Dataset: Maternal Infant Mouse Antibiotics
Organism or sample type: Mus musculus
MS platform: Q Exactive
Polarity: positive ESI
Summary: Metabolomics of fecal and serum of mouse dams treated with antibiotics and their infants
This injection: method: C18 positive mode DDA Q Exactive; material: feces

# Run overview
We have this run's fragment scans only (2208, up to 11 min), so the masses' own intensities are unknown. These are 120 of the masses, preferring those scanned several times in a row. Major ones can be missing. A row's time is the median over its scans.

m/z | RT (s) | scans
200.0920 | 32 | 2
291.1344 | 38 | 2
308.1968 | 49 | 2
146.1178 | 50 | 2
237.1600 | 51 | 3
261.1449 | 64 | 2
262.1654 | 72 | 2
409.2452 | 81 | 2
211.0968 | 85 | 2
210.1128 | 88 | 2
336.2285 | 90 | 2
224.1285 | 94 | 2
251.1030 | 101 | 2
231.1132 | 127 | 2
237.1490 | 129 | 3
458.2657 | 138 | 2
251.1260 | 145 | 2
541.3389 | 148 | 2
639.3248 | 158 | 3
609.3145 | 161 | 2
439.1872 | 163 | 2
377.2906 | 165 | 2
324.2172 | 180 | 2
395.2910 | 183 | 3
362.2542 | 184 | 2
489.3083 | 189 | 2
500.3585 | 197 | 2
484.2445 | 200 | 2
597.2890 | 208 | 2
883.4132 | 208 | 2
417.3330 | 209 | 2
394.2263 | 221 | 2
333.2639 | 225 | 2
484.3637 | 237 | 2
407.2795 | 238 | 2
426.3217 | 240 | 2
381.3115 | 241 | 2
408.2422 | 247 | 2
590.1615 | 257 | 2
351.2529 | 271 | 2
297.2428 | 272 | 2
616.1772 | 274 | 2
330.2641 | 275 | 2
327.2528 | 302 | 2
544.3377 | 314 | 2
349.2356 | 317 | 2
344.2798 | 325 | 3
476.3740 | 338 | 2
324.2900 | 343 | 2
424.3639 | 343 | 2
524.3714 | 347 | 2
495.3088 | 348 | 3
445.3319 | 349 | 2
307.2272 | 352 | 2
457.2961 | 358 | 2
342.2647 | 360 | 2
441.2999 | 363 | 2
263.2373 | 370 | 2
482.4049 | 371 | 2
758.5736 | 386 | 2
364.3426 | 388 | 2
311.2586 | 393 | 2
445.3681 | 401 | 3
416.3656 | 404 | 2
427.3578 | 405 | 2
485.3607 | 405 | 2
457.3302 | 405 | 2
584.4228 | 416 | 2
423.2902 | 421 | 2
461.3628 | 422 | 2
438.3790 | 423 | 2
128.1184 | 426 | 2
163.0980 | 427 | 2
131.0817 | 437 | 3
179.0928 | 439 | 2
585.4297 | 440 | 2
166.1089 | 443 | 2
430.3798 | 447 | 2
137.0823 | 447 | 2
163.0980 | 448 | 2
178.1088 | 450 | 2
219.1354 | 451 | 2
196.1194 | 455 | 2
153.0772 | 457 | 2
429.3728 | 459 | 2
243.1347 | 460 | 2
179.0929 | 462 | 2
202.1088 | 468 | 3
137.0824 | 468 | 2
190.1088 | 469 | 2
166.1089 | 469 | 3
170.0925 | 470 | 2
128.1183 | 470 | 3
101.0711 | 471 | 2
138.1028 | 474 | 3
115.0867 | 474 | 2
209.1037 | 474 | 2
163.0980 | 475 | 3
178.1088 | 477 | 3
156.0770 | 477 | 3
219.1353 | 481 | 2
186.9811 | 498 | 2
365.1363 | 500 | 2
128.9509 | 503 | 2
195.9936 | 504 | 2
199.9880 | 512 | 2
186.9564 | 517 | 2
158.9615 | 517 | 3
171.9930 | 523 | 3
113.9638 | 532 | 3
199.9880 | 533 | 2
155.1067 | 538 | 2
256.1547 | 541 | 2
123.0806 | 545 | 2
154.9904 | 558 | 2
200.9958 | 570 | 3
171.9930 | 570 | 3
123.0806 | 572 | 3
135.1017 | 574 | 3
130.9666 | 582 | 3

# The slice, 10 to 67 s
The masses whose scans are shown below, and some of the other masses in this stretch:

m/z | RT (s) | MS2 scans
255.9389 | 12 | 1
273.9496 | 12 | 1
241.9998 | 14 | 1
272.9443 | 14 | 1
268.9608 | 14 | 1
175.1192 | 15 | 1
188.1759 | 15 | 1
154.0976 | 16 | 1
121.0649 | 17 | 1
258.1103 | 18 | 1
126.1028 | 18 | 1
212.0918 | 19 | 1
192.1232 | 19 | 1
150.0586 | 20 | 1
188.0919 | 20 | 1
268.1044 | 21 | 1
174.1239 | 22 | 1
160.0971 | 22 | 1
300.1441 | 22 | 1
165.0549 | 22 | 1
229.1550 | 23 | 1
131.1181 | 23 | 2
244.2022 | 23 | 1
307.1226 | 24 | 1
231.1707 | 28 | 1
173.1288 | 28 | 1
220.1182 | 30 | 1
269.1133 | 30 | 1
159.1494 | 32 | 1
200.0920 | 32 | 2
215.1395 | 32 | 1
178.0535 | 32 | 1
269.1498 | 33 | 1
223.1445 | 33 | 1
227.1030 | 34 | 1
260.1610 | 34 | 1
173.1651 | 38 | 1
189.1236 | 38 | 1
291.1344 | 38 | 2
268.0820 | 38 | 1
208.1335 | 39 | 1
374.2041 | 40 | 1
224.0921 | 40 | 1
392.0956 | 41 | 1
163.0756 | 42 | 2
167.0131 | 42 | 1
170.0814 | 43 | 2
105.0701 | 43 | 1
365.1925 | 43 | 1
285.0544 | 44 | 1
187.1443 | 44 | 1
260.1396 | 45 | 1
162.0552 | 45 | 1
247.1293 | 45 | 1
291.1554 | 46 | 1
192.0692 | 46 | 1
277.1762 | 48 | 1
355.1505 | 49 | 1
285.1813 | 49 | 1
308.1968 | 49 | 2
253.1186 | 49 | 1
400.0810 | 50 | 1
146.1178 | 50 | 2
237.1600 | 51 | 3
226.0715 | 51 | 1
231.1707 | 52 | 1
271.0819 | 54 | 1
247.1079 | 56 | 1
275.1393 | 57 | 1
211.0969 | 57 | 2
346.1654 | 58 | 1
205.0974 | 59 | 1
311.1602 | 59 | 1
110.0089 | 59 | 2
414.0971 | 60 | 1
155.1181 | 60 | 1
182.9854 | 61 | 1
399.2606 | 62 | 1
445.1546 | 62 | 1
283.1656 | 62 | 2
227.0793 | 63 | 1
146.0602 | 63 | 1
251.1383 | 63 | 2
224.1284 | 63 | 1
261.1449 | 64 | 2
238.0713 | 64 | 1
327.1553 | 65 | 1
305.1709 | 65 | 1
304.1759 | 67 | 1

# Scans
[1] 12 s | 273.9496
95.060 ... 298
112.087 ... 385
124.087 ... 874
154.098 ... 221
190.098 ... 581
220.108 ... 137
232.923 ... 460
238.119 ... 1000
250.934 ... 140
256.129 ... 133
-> Reads as inorganic or metal-containing ion. This scan alone may not settle the call. Confidence 0.78.

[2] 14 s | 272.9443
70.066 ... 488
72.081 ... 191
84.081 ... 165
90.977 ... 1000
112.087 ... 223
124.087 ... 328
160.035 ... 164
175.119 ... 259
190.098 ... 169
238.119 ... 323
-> Reads as inorganic or metal-containing ion. This scan alone may not settle the call. Confidence 0.78.

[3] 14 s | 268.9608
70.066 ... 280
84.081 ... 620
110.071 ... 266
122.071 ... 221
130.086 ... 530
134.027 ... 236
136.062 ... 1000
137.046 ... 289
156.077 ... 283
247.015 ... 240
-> Unknown.

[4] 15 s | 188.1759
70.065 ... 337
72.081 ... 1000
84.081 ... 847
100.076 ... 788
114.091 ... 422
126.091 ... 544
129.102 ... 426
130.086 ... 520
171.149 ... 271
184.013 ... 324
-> [M+H]+ of C9H21N3O; best candidate, uncertain: N1-Acetylspermidine, CC(=O)NCCCNCCCCN. This scan alone may not settle the call. Confidence 0.60.
Peak assignments:
- 70.065 C4H8N+
- 72.081 C4H10N+
- 84.081 C5H10N+
- 100.076 C5H10NO+ loss of C4H12N2
- 114.091 C6H12NO+ loss of C3H10N2
- 129.102 C6H13N2O+ loss of C3H9N
- 171.149 C9H19N2O+ loss of NH3
Structure candidates for C9H21N3O [M+H]+, most likely first:
- 0.60 N1-Acetylspermidine, CC(=O)NCCCNCCCCN
- 0.04 N8-Acetylspermidine, CC(=O)NCCCCNCCCN
- 0.36 not listed

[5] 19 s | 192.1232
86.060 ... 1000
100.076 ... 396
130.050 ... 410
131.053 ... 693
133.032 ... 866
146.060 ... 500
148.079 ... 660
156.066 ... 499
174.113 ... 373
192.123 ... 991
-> Likely formula C8H17NO4 ([M+H]+, ion C8H18NO4+). Confidence 0.75.
Peak assignments:
- 86.060 C4H8NO+
- 100.076 C5H10NO+ loss of C3H8O3
- 130.050 C5H8NO3+
- 174.113 C8H16NO3+ loss of H2O
- 192.123 C8H18NO4+ (precursor)
Structure candidates for C8H17NO4 [M+H]+, most likely first:
- 0.14 Mycaminose, CC(O)C(O)C(C(O)C=O)N(C)C
- 0.07 2-ethyl-6-(hydroxymethyl)piperidine-3,4,5-triol, CCC1NC(CO)C(O)C(O)C1O
- 0.79 not listed

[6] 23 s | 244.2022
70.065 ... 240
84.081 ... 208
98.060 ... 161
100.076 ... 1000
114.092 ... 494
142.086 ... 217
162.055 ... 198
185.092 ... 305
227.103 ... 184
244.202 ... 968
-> Likely formula C12H25N3O2 ([M+H]+, ion C12H26N3O2+). Confidence 0.89. Class: Carboxylic acids and derivatives. This scan alone may not settle the call.
Peak assignments:
- 70.065 C4H8N+
- 84.081 C5H10N+
- 98.060 C5H8NO+
- 100.076 C5H10NO+
- 114.092 C6H12NO+
- 142.086 C7H12NO2+
- 244.202 C12H26N3O2+ (precursor)
Structure candidates for C12H25N3O2 [M+H]+, most likely first:
- 0.10 CCC(=O)NCCCCNCCCNC(C)=O (in silico)
- 0.04 CCC(=O)NCCCNCCCCNC(C)=O (in silico)
- 0.86 not listed

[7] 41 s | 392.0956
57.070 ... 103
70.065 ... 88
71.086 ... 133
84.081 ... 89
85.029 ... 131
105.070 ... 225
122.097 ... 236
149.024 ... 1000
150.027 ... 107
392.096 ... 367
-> Likely formula C16H19NO9 ([M+Na]+, ion C16H19NNaO9+). This ion alone may not settle the call. Confidence 0.85.
Peak assignments:
- 57.070 C4H9+
- 70.065 C4H8N+
- 71.086 C5H11+
- 84.081 C5H10N+
- 85.029 C4H5O2+
- 105.070 C8H9+
- 122.097 C8H12N+
- 149.024 C8H5O3+
- 392.096 C16H19NNaO9+ (precursor)

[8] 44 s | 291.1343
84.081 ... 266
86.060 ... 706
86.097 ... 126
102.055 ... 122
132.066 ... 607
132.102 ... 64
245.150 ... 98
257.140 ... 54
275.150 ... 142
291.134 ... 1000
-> Composition C15H19N2O4+; not identified further. Confidence 0.99.
Peak assignments:
- 84.081 C5H10N+
- 86.060 C4H8NO+
- 86.097 C5H12N+
- 102.055 C4H8NO2+
- 132.066 C5H10NO3+
- 132.102 C6H14NO2+
- 291.134 C15H19N2O4+ (precursor)

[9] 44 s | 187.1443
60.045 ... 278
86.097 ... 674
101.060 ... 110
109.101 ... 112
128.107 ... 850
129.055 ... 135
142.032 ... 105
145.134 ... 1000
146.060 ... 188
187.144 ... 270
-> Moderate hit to N-(5-acetamidopentyl)acetamide, CC(=O)NCCCCCNC(C)=O; C9H18N2O2 as [M+H]+. The formula is firmer than the structure.
Peak assignments:
- 60.045 C2H6NO+
- 86.097 C5H12N+
- 128.107 C7H14NO+ loss of C2H5NO
- 145.134 C7H17N2O+ loss of C2H2O
- 187.144 C9H19N2O2+ (precursor)

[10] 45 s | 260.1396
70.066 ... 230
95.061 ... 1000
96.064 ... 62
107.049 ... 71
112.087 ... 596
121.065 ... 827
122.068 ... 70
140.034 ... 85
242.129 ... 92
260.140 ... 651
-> Likely formula C14H17N3O2 ([M+H]+, ion C14H18N3O2+). Confidence 1.00.
Peak assignments:
- 70.066 C4H8N+
- 95.061 C5H7N2+
- 107.049 C7H7O+
- 112.087 C5H10N3+
- 121.065 C8H9O+
- 242.129 C14H16N3O+ loss of H2O
- 260.140 C14H18N3O2+ (precursor)
Structure candidates for C14H17N3O2 [M+H]+, most likely first:
- 0.19 O=C(CCc1ccccc1O)NCCc1cnc[nH]1
- 0.81 not listed

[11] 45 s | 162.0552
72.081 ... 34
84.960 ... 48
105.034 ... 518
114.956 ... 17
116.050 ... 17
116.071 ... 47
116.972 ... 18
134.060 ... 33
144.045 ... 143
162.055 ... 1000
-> Composition C9H8NO2+; not identified further. Confidence 1.00.
Peak assignments:
- 105.034 C7H5O+ loss of C2H3NO
- 134.060 C8H8NO+ loss of CO
- 144.045 C9H6NO+ loss of H2O
- 162.055 C9H8NO2+ (precursor)

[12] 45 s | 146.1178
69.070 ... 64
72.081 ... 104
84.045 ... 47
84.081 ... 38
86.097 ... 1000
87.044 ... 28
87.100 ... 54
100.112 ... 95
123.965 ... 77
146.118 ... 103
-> Composition C7H16NO2+; not identified further. Confidence 1.00. Class: Carboxylic acids and derivatives.
Peak assignments:
- 69.070 C5H9+ loss of C2H7NO2
- 72.081 C4H10N+ loss of C3H6O2
- 84.045 C4H6NO+
- 86.097 C5H12N+ loss of C2H4O2
- 100.112 C6H14N+ loss of CH2O2
- 146.118 C7H16NO2+ (precursor)

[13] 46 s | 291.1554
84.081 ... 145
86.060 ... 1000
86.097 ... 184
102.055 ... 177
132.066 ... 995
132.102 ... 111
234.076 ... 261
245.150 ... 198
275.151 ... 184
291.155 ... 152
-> Likely formula C12H22N2O6 ([M+H]+, ion C12H23N2O6+). Confidence 1.00. Class: Carboxylic acids and derivatives.
Peak assignments:
- 84.081 C5H10N+
- 86.060 C4H8NO+
- 86.097 C5H12N+
- 102.055 C4H8NO2+
- 132.066 C5H10NO3+
- 132.102 C6H14NO2+
- 245.150 C11H21N2O4+ loss of CH2O2
- 291.155 C12H23N2O6+ (precursor)

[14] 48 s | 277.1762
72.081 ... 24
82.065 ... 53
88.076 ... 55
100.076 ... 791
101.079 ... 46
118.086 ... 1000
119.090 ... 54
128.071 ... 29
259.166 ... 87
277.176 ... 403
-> Likely formula C12H24N2O5 ([M+H]+, ion C12H25N2O5+). Confidence 1.00.
Peak assignments:
- 82.065 C5H8N+
- 88.076 C4H10NO+
- 100.076 C5H10NO+
- 118.086 C5H12NO2+
- 259.166 C12H23N2O4+ loss of H2O
- 277.176 C12H25N2O5+ (precursor)

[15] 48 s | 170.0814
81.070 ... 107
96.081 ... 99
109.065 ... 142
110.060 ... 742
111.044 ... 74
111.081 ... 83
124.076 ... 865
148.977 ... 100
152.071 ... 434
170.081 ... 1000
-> Composition C8H12NO3+; not identified further. Confidence 0.99.
Peak assignments:
- 81.070 C6H9+ loss of C2H3NO3
- 96.081 C6H10N+ loss of C2H2O3
- 109.065 C7H9O+ loss of CH3NO2
- 110.060 C6H8NO+ loss of C2H4O2
- 111.044 C6H7O2+ loss of C2H5NO
- 111.081 C7H11O+ loss of CHNO2
- 124.076 C7H10NO+ loss of CH2O2
- 152.071 C8H10NO2+ loss of H2O
- 170.081 C8H12NO3+ (precursor)

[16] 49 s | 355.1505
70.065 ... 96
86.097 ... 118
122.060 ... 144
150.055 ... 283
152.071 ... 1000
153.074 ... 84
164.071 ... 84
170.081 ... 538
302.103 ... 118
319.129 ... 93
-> Likely formula C16H22N2O7 ([M+H]+, ion C16H23N2O7+). Confidence 0.81.
Peak assignments:
- 70.065 C4H8N+
- 86.097 C5H12N+
- 122.060 C7H8NO+
- 150.055 C8H8NO2+
- 152.071 C8H10NO2+
- 164.071 C9H10NO2+
- 170.081 C8H12NO3+
- 302.103 C16H16NO5+ loss of 2 H2O + NH3
- 319.129 C16H19N2O5+ loss of 2 H2O

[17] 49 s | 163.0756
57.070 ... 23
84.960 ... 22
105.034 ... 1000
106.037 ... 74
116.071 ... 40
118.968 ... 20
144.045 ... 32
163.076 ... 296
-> Composition C10H11O2+; not identified further. Possibly formed in the source. Confidence 1.00.
Peak assignments:
- 105.034 C7H5O+ loss of C3H6O
- 163.076 C10H11O2+ (precursor)

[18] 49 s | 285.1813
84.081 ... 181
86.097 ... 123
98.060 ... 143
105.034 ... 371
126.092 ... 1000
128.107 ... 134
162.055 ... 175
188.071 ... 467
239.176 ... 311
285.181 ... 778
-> Composition C14H25N2O4+; not identified further. Confidence 0.92.
Peak assignments:
- 84.081 C5H10N+
- 86.097 C5H12N+
- 98.060 C5H8NO+
- 105.034 C7H5O+
- 126.092 C7H12NO+
- 128.107 C7H14NO+
- 239.176 C13H23N2O2+ loss of CH2O2
- 285.181 C14H25N2O4+ (precursor)

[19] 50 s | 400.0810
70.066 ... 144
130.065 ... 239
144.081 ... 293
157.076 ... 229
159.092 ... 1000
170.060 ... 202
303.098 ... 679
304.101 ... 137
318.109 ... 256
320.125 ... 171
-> Neutral losses: SO3 to 320.125. Formula candidates: C15H18N3O8S+ 0.86. Top candidate: [M+H]+ of C15H17N3O8S. Under C15H18N3O8S+: fragment formulas: 320.125 C15H18N3O5+, 318.109 C15H16N3O5+, 303.098 C15H15N2O5+, 159.092 C10H11N2+, 157.076 C10H9N2+, 144.081 C10H10N+, 130.065 C9H8N+, 70.066 C4H8N+.

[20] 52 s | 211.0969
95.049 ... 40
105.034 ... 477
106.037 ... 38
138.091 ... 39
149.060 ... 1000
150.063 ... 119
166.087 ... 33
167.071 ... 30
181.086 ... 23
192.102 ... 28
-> Likely formula C11H14O4 ([M+H]+, ion C11H15O4+). Confidence 0.98. Class: Benzene and substituted derivatives.
Peak assignments:
- 105.034 C7H5O+
- 149.060 C9H9O2+ loss of C2H6O2
Structure candidates for C11H14O4 [M+H]+, most likely first:
- 0.56 2-(2-Hydroxyethoxy)ethyl benzoate, O=C(OCCOCCO)c1ccccc1
- 0.44 not listed

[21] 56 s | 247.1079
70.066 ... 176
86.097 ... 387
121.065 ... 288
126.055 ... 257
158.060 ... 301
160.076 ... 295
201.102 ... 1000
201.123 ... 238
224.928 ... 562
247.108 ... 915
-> Likely formula C13H14N2O3 ([M+H]+, ion C13H15N2O3+). Confidence 0.75.
Peak assignments:
- 70.066 C4H8N+
- 121.065 C8H9O+
- 126.055 C6H8NO2+
- 158.060 C10H8NO+ loss of C3H7NO2
- 160.076 C10H10NO+ loss of C3H5NO2
- 201.102 C12H13N2O+ loss of CH2O2
- 247.108 C13H15N2O3+ (precursor)

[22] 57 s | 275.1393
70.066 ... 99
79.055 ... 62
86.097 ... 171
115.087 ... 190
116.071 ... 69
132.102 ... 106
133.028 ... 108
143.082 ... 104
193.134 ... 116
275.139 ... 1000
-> Tentative composition C15H19N2O3+. Confidence 0.53.
Peak assignments:
- 70.066 C4H8N+
- 79.055 C6H7+
- 86.097 C5H12N+
- 115.087 C5H11N2O+
- 116.071 C5H10NO2+
- 132.102 C6H14NO2+
- 133.028 C8H5O2+
- 143.082 C6H11N2O2+
- 193.134 C11H17N2O+ loss of C4H2O2
- 275.139 C15H19N2O3+ (precursor)

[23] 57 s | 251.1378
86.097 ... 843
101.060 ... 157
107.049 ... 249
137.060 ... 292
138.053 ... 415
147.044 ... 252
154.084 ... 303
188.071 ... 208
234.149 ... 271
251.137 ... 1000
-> Tentative composition C11H20N2NaO3+. This scan alone may not settle the call. Confidence 0.54.
Peak assignments:
- 86.097 C5H12N+
- 101.060 C5H9O2+
- 107.049 C7H7O+
- 137.060 C8H9O2+
- 138.053 C5H9NNaO2+
- 154.084 C6H13NNaO2+ loss of C5H7NO
- 251.137 C11H20N2NaO3+ (precursor)
Structure candidates for C11H20N2O3 [M+Na]+, most likely first:
- 0.05 H-Ile-Pro-OH, CCC(C)C(N)C(=O)N1CCCC1C(=O)O
- 0.05 Leucylproline, CC(C)CC(N)C(=O)N1CCCC1C(=O)O
- 0.90 not listed

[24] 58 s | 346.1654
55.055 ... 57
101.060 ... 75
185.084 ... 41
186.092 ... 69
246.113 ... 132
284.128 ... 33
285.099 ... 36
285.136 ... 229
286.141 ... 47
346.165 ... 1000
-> Tentative composition C19H24NO5+. This scan alone may not settle the call. Confidence 0.73.
Peak assignments:
- 55.055 C4H7+
- 101.060 C5H9O2+
- 185.084 C12H11NO+•
- 186.092 C12H12NO+
- 246.113 C14H16NO3+
- 284.128 C17H18NO3+ loss of C2H6O2
- 285.099 C16H15NO4+•
- 285.136 C17H19NO3+•
- 346.165 C19H24NO5+ (precursor)

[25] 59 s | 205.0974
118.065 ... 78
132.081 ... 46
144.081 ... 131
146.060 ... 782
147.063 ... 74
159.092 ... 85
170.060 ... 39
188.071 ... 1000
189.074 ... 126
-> [M+H]+ of Tryptophan (C11H12N2O2); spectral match. NC(Cc1c[nH]c2ccccc12)C(=O)O The isomer O=C(O)CNCc1c[nH]c2ccccc12 fits about as well. Compound class: Indoles and derivatives.
Peak assignments:
- 118.065 C8H8N+ loss of C3H5NO2
- 132.081 C9H10N+ loss of C2H3NO2
- 144.081 C10H10N+ loss of CH3NO2
- 146.060 C9H8NO+ loss of C2H5NO
- 159.092 C10H11N2+ loss of CH2O2
- 170.060 C11H8NO+ loss of H2O + NH3
- 188.071 C11H10NO2+ loss of NH3

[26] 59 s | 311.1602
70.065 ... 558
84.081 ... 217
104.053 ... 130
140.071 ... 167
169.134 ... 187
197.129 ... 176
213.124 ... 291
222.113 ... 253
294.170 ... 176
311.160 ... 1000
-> Tentative composition C15H23N2O5+. This scan alone may not settle the call. Confidence 0.74.
Peak assignments:
- 70.065 C4H8N+
- 84.081 C5H10N+
- 140.071 C7H10NO2+
- 169.134 C9H17N2O+
- 197.129 C10H17N2O2+
- 213.124 C10H17N2O3+ loss of C5H6O2
- 222.113 C12H16NO3+ loss of C3H7NO2
- 311.160 C15H23N2O5+ (precursor)

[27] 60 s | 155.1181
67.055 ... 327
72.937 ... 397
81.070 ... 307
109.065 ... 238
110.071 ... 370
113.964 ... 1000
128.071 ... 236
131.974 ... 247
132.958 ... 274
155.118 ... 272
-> Composition C8H15N2O+; not identified further. This ion alone may not settle the call.

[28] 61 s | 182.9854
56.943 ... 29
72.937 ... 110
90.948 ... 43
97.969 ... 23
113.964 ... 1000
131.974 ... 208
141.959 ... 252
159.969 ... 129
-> Reads as inorganic or metal-containing ion. Confidence 0.80.

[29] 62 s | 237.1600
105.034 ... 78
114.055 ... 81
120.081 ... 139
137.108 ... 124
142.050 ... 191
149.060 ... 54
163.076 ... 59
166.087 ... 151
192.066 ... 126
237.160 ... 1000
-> Composition C13H21N2O2+; not identified further. This scan alone may not settle the call. Confidence 0.97.
Peak assignments:
- 105.034 C7H5O+
- 114.055 C5H8NO2+
- 120.081 C8H10N+
- 137.108 C8H13N2+
- 149.060 C9H9O2+ loss of C4H12N2
- 163.076 C10H11O2+ loss of C3H10N2
- 166.087 C9H12NO2+ loss of C4H9N
- 237.160 C13H21N2O2+ (precursor)
Structure candidates for C13H20N2O2 [M+H]+, most likely first:
- 0.13 N-(4-aminobutyl)-3-(2-hydroxyphenyl)propanamide, NCCCCNC(=O)CCc1ccccc1O
- 0.04 N-(4-aminobutyl)-3-(4-hydroxyphenyl)propanimidic acid, NCCCCNC(=O)CCc1ccc(O)cc1
- 0.03 NCCCCNC(=O)C(O)Cc1ccccc1 (in silico)
- 0.80 not listed

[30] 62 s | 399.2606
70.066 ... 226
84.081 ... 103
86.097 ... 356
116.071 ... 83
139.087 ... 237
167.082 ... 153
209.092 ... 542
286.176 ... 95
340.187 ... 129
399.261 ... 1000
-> Tentative composition C19H35N4O5+. The call may need more than this one scan. Confidence 0.71.
Peak assignments:
- 70.066 C4H8N+
- 84.081 C5H10N+
- 86.097 C5H12N+
- 116.071 C5H10NO2+
- 139.087 C7H11N2O+
- 167.082 C8H11N2O2+
- 209.092 C10H13N2O3+
- 286.176 C13H24N3O4+
- 340.187 C16H26N3O5+ loss of C3H9N
- 399.261 C19H35N4O5+ (precursor)

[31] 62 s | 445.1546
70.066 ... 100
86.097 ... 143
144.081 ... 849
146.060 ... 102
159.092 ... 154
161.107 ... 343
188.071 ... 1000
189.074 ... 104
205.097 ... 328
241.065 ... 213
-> Formula candidates: C21H25N4O5S+ 0.69. Top candidate: [M+H]+ of C21H24N4O5S. Under C21H25N4O5S+: fragments: 205.097 C11H13N2O2+, 188.071 C11H10NO2+, 161.107 C10H13N2+, 159.092 C10H11N2+, 146.060 C9H8NO+, 144.081 C10H10N+, 86.097 C5H12N+, 70.066 C4H8N+.

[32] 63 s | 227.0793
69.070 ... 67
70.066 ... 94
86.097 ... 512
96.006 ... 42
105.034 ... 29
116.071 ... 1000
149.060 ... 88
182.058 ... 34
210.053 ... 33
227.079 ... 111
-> Appears at about the same time as scan 25, and the two masses fit one molecule, C11H12N2O2, as [M+H]+ there and [M+Na]+ here. [M+Na]+ of C11H12N2O2; best candidate, uncertain: Tryptophan, NC(Cc1c[nH]c2ccccc12)C(=O)O. Confidence 0.57.
Peak assignments:
- 69.070 C5H9+
- 70.066 C4H8N+
- 96.006 C2H3NNaO2+
- 116.071 C5H10NO2+
- 149.060 C9H9O2+ loss of C2H3N2Na
- 227.079 C11H12N2NaO2+ (precursor)
Structure candidates for C11H12N2O2 [M+Na]+, most likely first:
- 0.57 Tryptophan, NC(Cc1c[nH]c2ccccc12)C(=O)O
- 0.43 not listed

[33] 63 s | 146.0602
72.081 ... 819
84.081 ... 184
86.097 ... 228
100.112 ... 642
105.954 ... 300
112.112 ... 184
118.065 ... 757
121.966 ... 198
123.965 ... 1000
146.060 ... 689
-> Tentative composition C9H8NO+. Much of the strong signal is not assigned to this ion.

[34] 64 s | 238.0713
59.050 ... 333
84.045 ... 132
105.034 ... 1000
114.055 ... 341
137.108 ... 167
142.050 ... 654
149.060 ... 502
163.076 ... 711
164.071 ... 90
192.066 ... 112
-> Likely O=C(CN1C(=O)CCC1C(=O)O)c1ccco1 (C11H11NO5, [M+H]+). Confidence 0.73. Class: Carboxylic acids and derivatives.
Peak assignments:
- 59.050 C3H7O+
- 84.045 C4H6NO+
- 105.034 C7H5O+
- 114.055 C5H8NO2+
- 142.050 C6H8NO3+ (*CN1C(=O)CCC1C(=O)O)
- 149.060 C9H9O2+ loss of C2H3NO3
- 163.076 C10H11O2+ loss of CHNO3
- 164.071 C9H10NO2+ loss of C2H2O3
- 192.066 C10H10NO3+ loss of CH2O2
Structure candidates for C11H11NO5 [M+H]+, most likely first:
- 0.73 O=C(CN1C(=O)CCC1C(=O)O)c1ccco1
- 0.27 not listed

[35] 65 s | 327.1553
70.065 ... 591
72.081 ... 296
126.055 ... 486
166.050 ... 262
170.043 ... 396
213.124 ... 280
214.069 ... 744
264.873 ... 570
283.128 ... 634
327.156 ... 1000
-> By mass alone: 126.055 C6H8NO2+, 72.081 C4H10N+, 70.065 C4H8N+. Possible markers: 70.065 (proline immonium).

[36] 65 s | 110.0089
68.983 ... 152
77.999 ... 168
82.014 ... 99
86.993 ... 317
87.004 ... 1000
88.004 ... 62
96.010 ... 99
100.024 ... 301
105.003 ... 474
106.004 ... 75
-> Reads as magnesium adduct ion (MgC3H4NO2+). Confidence 0.96.

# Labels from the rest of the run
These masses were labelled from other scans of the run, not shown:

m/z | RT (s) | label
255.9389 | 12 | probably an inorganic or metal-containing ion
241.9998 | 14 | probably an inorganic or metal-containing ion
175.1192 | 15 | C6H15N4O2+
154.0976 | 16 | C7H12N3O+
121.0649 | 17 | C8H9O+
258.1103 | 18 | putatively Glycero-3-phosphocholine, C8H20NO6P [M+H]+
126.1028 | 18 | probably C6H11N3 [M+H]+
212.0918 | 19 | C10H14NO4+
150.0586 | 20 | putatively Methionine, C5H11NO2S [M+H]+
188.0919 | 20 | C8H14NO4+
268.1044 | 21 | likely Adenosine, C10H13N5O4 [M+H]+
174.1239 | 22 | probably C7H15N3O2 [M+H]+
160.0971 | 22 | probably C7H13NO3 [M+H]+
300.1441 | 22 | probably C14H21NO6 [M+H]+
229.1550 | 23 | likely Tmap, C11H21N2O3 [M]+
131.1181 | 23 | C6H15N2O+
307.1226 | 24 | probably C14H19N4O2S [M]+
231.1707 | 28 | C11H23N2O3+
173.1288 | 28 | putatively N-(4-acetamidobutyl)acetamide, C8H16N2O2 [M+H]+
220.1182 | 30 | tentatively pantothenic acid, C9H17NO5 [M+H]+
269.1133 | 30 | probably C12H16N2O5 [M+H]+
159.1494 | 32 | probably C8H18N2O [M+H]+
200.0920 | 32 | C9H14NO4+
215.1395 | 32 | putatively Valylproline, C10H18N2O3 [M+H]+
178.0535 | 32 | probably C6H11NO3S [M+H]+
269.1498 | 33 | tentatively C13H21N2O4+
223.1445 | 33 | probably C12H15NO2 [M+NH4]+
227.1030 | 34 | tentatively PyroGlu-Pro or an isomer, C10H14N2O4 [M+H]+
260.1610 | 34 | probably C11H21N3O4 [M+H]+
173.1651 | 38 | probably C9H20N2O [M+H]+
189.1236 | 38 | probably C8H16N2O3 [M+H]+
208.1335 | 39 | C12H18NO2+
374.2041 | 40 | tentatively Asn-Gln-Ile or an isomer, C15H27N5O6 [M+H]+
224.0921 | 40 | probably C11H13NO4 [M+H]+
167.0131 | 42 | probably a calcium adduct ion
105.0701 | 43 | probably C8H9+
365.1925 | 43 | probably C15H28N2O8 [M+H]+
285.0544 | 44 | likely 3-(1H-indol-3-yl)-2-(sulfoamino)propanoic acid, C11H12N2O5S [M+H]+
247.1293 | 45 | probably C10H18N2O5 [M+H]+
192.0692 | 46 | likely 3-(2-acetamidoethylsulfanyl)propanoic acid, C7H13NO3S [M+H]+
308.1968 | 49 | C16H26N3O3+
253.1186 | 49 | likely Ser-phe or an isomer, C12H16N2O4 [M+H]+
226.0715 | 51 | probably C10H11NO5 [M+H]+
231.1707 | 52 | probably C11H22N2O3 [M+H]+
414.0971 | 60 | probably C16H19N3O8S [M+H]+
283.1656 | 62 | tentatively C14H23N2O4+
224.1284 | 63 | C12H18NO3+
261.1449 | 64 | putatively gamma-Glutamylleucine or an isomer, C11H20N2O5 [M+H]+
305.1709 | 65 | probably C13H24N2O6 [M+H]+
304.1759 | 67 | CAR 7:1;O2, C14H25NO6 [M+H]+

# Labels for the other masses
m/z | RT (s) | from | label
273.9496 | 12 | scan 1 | probably an inorganic or metal-containing ion
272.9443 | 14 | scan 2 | probably an inorganic or metal-containing ion
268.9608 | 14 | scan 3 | not assigned
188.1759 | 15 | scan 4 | tentatively N1-Acetylspermidine, C9H21N3O [M+H]+
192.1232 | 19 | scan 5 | probably C8H17NO4 [M+H]+
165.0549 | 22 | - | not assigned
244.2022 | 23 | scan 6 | probably C12H25N3O2 [M+H]+
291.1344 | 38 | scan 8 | C15H19N2O4+
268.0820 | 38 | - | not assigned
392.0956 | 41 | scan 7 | probably C16H19NO9 [M+Na]+
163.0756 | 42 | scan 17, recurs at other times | C10H11O2+ (perhaps background, or a peak's tail)
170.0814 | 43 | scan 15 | C8H12NO3+
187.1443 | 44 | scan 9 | tentatively N-(5-acetamidopentyl)acetamide or an isomer, C9H18N2O2 [M+H]+
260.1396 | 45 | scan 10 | probably C14H17N3O2 [M+H]+
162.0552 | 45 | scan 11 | C9H8NO2+
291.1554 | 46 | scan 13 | probably C12H22N2O6 [M+H]+
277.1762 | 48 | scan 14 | probably C12H24N2O5 [M+H]+
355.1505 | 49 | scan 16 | probably C16H22N2O7 [M+H]+
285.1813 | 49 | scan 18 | C14H25N2O4+
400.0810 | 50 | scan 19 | not assigned
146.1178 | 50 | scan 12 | C7H16NO2+
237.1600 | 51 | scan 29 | probably C13H21N2O2+
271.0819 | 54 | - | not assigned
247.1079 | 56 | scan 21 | probably C13H14N2O3 [M+H]+
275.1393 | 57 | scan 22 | tentatively C15H19N2O3+
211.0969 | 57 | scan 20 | probably C11H14O4 [M+H]+
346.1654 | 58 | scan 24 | tentatively C19H24NO5+
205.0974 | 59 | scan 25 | putatively Tryptophan or an isomer, C11H12N2O2 [M+H]+
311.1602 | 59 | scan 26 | tentatively C15H23N2O5+
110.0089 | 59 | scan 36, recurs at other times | probably a magnesium adduct ion (perhaps background, or a peak's tail)
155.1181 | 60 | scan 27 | probably C8H15N2O+
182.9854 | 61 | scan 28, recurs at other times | probably an inorganic or metal-containing ion (perhaps background, or a peak's tail)
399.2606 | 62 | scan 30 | tentatively C19H35N4O5+
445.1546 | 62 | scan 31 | not assigned
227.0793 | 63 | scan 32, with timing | probably [M+Na]+ of the molecule that gives 205.0974 (putatively Tryptophan or an isomer)
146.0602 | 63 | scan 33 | tentatively C9H8NO+ (the spectrum may be mixed)
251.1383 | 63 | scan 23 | tentatively C11H20N2NaO3+
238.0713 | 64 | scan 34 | likely O=C(CN1C(=O)CCC1C(=O)O)c1ccco1, C11H11NO5 [M+H]+
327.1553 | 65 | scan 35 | not assigned

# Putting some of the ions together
- At 59 s, 2 masses probably come from one molecule, putatively Tryptophan or an isomer (C11H12N2O2): 205.0974 [M+H]+ and 227.0793 [M+Na]+.